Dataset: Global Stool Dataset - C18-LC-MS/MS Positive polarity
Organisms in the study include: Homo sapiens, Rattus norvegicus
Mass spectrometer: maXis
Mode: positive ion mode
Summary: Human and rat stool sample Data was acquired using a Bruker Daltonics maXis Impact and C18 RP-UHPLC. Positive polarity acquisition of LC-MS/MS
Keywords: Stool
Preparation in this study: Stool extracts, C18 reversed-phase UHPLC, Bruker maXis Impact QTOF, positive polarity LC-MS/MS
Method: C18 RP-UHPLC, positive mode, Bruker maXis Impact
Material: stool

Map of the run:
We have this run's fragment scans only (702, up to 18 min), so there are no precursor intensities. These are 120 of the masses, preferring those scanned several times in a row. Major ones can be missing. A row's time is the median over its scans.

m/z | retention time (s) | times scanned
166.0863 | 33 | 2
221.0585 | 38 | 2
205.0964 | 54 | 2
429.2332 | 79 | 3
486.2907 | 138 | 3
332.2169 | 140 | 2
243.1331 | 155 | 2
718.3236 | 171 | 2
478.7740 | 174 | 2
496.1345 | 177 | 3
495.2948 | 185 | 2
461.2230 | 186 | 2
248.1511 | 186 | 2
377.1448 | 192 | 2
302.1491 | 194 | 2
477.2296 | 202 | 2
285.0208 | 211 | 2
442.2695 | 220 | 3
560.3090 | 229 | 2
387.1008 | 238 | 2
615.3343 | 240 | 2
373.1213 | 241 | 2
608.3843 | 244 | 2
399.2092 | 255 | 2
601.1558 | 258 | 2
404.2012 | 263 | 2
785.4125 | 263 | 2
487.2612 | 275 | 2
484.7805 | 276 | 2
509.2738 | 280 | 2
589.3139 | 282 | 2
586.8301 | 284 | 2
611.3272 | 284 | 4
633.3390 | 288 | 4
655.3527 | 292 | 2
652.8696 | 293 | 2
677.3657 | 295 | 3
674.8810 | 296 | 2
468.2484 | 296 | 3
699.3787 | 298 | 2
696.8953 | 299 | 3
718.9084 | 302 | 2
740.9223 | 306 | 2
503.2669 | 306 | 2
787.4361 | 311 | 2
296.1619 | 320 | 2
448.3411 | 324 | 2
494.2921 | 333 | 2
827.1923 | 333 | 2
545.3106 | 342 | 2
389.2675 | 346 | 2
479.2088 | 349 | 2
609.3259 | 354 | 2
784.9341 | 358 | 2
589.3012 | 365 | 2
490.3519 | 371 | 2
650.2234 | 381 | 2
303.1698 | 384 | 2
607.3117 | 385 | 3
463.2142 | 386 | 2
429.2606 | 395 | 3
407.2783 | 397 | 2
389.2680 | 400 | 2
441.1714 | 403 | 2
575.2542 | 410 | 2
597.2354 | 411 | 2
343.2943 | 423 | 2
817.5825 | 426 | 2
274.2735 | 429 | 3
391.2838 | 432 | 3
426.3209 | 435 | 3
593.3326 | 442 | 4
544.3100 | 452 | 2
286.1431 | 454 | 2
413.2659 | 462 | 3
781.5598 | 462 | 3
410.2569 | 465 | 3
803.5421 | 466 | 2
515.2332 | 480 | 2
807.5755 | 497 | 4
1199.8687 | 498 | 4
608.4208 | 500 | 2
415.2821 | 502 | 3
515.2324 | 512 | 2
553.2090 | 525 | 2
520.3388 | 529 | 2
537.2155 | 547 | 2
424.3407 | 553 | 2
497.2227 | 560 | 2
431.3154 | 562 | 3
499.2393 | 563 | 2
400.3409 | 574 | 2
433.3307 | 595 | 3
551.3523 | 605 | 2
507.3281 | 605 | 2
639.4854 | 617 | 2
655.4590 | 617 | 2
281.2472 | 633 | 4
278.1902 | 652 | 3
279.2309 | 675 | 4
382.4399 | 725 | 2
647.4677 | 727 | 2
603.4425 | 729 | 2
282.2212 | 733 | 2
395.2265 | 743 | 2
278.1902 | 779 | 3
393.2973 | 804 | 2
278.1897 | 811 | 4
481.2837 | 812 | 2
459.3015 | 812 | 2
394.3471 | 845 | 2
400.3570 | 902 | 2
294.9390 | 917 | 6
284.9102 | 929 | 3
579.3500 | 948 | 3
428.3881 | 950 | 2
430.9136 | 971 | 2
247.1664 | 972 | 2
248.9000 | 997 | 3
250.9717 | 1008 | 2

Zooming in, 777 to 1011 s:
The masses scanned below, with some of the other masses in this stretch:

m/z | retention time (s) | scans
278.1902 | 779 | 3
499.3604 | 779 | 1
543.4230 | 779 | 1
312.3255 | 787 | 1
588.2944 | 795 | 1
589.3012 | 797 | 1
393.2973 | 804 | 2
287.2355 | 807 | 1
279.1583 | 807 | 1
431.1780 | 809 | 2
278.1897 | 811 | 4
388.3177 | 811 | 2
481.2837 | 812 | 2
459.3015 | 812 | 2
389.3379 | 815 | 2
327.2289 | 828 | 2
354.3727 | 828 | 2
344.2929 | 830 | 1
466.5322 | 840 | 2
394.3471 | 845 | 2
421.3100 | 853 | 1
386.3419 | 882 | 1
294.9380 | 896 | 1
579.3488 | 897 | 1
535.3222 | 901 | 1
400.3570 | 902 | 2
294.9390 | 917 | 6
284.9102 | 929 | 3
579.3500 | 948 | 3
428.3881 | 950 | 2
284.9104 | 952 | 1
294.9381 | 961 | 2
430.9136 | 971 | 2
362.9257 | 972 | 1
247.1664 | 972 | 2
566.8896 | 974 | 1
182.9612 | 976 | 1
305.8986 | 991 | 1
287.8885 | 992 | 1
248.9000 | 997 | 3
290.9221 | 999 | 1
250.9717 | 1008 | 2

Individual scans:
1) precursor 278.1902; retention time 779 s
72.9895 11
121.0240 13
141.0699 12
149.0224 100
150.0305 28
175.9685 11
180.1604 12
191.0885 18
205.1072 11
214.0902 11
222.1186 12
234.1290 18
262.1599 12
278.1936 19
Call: Ion formula probably C20H24N+. A better scan would help confirm this. Some main peaks are unassigned, so the spectrum may be mixed.

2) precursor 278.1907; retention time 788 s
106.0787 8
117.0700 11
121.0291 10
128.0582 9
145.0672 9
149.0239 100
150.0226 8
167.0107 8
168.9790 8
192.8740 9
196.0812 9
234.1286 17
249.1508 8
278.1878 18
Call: Ion formula probably C20H24N+. A better scan would help confirm this. Some main peaks are unassigned, so the spectrum may be mixed.

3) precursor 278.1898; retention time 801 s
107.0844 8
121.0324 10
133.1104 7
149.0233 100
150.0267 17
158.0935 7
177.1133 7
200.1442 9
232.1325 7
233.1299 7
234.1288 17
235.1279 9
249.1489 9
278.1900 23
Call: Composition C20H24N+; not identified further. A better scan would help confirm this. Some main peaks are unassigned, so the spectrum may be mixed.

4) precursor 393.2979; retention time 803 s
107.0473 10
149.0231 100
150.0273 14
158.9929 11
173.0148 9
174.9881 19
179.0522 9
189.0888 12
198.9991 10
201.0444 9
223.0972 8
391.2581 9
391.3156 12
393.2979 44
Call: Ion formula probably C22H42NaO4+. A better scan would help confirm this.

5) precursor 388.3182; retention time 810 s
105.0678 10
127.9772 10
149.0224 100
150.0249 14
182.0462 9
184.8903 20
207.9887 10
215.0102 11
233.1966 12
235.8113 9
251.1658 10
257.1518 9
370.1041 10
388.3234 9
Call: Ion formula probably C25H42NO2+. A better scan would help confirm this. Some main peaks are unassigned, so the spectrum may be mixed.

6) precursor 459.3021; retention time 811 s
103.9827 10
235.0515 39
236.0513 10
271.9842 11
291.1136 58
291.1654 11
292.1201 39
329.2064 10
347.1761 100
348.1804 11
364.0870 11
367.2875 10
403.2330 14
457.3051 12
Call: Ion formula probably C28H44O3P+. (p = 0.65).
Fragment ions:
- 347.1761 C20H28O3P+
- 292.1201 C16H21O3P+•
- 291.1136 C16H20O3P+
- 235.0515 C12H12O3P+

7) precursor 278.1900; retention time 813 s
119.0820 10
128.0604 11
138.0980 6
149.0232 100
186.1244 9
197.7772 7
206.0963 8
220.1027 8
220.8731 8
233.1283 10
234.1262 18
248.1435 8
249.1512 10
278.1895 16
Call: Ion formula probably C20H24N+. Some main peaks are unassigned, so the spectrum may be mixed.

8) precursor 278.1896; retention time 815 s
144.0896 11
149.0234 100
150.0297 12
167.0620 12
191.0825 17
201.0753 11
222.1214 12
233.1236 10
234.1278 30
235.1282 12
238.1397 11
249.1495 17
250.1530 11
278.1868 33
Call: Ion formula probably C20H24N+. A better scan would help confirm this. Some main peaks are unassigned, so the spectrum may be mixed.

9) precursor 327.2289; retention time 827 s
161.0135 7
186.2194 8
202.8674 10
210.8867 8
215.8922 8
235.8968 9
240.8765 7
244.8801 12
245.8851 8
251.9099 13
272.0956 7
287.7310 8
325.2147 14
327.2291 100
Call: Ion formula probably C20H32NaO2+. This ion alone may not settle the call.

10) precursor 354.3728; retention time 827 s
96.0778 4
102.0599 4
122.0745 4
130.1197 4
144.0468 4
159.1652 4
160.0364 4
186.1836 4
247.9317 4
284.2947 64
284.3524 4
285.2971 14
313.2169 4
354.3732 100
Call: Likely formula C23H47NO ([M+H]+, ion C23H48NO+). (p = 0.94).
Fragment ions:
- 354.3732 precursor
- 284.2947 C18H38NO+
- 186.1836 C11H24NO+
Chance of each structure for C23H47NO [M+H]+:
- N-dodecylundecanamide, CCCCCCCCCCCCNC(=O)CCCCCCCCCC (0.05)
- N-(3-methylbutyl)octadecanamide, CCCCCCCCCCCCCCCCCC(=O)NCCC(C)C (0.04)
- amylamine-C18:0, CCCCCCCCCCCCCCCCCC(=O)NCCCCC (0.04)
- something else (0.87)

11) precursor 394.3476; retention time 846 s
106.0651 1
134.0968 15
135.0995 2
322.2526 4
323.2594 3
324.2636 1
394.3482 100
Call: Likely DODPA, CC(C)(C)CC(C)(C)c1ccc(Nc2ccc(C(C)(C)CC(C)(C)C)cc2)cc1 (C28H43N, [M+H]+). (p = 0.71). Likely class: Benzene and substituted derivatives.
Fragment ions:
- 394.3482 precursor
- 323.2594 C23H33N+•
- 322.2526 C23H32N+ (piece *C(C)(C)c1ccc(Nc2ccc(C(C)(C)CC(C)(C)C)cc2)cc1)
- 134.0968 C9H12N+
Chance of each structure for C28H43N [M+H]+:
- DODPA, CC(C)(C)CC(C)(C)c1ccc(Nc2ccc(C(C)(C)CC(C)(C)C)cc2)cc1 (0.71)
- CCCCCC(C)(C)c1ccc(Nc2ccc(C(C)(C)CCCCC)cc2)cc1 (0.12)
- CCC(C)(C)C(C)(C)c1ccc(Nc2ccc(C(C)(C)C(C)(C)CC)cc2)cc1 (0.04)
- something else (0.13)

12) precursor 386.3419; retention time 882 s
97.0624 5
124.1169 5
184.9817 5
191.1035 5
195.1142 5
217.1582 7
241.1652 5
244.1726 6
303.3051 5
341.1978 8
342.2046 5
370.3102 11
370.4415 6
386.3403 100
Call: Ion formula probably C26H44NO+.

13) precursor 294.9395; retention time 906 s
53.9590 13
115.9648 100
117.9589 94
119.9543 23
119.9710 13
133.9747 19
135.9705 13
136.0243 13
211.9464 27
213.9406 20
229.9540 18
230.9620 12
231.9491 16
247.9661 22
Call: Reads as salt cluster ion. (p = 0.65)

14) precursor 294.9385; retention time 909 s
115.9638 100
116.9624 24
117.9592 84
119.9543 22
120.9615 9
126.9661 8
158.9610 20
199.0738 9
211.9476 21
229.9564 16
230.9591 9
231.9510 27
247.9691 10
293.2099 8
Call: Reads as salt cluster ion. (p = 0.65)

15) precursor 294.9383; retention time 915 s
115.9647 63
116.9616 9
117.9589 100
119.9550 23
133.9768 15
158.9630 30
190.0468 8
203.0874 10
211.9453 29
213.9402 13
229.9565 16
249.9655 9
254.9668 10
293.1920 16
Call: Reads as salt cluster ion. (p = 0.65)

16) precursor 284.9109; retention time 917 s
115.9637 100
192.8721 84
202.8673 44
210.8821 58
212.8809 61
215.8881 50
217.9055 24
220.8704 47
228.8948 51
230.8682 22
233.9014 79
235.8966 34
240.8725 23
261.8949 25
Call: Reads as inorganic or metal-containing ion. (p = 0.80)

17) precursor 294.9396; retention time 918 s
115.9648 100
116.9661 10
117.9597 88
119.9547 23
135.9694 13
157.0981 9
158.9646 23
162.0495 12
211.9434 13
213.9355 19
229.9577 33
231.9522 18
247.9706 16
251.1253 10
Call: Reads as salt cluster ion. (p = 0.65)

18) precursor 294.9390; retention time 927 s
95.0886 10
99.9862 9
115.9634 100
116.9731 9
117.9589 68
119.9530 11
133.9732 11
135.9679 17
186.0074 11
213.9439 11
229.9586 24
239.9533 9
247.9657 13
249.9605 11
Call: Reads as salt cluster ion. (p = 0.65)

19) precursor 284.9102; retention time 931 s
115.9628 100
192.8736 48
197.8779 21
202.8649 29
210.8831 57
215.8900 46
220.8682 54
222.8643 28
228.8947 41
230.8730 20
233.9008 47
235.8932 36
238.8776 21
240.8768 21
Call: Reads as inorganic or metal-containing ion. (p = 0.65)

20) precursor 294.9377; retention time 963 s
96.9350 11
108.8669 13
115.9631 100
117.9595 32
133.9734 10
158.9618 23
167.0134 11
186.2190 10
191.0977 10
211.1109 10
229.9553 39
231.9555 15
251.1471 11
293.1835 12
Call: Reads as salt cluster ion. (p = 0.65)

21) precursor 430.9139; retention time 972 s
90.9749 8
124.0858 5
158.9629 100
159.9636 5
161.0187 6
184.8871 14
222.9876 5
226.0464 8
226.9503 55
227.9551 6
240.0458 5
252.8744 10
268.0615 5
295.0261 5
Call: Reads as salt cluster ion. (p = 0.80)

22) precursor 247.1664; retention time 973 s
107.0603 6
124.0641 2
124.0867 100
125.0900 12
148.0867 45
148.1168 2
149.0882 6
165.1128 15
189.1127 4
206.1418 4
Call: Ion formula probably C12H19N6+. (p = 0.74).
Fragment ions:
- 189.1127 C10H13N4+
- 165.1128 C8H13N4+
- 148.0867 C8H10N3+
- 124.0867 C6H10N3+
- 107.0603 C6H7N2+

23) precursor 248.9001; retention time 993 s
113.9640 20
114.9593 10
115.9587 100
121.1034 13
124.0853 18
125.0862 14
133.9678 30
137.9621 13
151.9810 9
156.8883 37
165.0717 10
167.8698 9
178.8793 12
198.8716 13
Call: Reads as inorganic or metal-containing ion. (p = 0.80)

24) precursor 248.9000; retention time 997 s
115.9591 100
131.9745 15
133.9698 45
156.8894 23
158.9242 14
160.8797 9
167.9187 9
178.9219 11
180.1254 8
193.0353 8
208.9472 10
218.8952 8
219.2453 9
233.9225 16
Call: Reads as inorganic or metal-containing ion. (p = 0.80)

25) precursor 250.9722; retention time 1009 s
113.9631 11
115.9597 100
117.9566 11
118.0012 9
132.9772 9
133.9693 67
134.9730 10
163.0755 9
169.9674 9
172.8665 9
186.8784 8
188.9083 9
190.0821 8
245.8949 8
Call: Reads as inorganic or metal-containing ion. (p = 0.65)

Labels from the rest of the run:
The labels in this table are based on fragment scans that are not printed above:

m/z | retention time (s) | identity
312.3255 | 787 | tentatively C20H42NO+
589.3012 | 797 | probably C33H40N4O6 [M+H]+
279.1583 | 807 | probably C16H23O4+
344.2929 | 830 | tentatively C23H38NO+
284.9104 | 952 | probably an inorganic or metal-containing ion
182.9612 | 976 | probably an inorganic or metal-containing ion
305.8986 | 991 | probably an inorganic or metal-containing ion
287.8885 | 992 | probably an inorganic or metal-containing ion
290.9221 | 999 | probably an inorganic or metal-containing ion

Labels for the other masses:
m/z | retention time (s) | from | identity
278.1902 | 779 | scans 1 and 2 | tentatively C20H24N+ (the spectrum may be mixed)
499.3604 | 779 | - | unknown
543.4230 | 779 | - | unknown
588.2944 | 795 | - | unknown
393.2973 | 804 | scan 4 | tentatively C22H42NaO4+
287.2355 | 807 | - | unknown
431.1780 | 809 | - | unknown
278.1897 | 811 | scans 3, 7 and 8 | probably C20H24N+ (the spectrum may be mixed)
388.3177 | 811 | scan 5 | tentatively C25H42NO2+ (the spectrum may be mixed)
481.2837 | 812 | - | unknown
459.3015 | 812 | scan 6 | tentatively C28H44O3P+
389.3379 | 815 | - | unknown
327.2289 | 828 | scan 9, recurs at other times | tentatively C20H32NaO2+ (perhaps background, or a peak's tail)
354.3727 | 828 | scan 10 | probably C23H47NO [M+H]+
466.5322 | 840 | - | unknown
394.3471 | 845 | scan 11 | likely DODPA, C28H43N [M+H]+, usually a lab contaminant
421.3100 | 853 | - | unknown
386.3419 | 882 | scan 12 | tentatively C26H44NO+
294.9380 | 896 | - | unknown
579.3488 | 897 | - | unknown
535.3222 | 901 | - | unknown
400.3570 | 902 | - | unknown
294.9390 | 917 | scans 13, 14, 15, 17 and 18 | probably a salt cluster ion
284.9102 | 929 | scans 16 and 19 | probably an inorganic or metal-containing ion
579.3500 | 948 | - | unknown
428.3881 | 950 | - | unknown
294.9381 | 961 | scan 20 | probably a salt cluster ion
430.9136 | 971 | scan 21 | probably a salt cluster ion
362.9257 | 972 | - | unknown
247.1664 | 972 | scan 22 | tentatively C12H19N6+
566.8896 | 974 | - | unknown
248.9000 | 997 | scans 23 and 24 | probably an inorganic or metal-containing ion
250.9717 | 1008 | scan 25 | probably an inorganic or metal-containing ion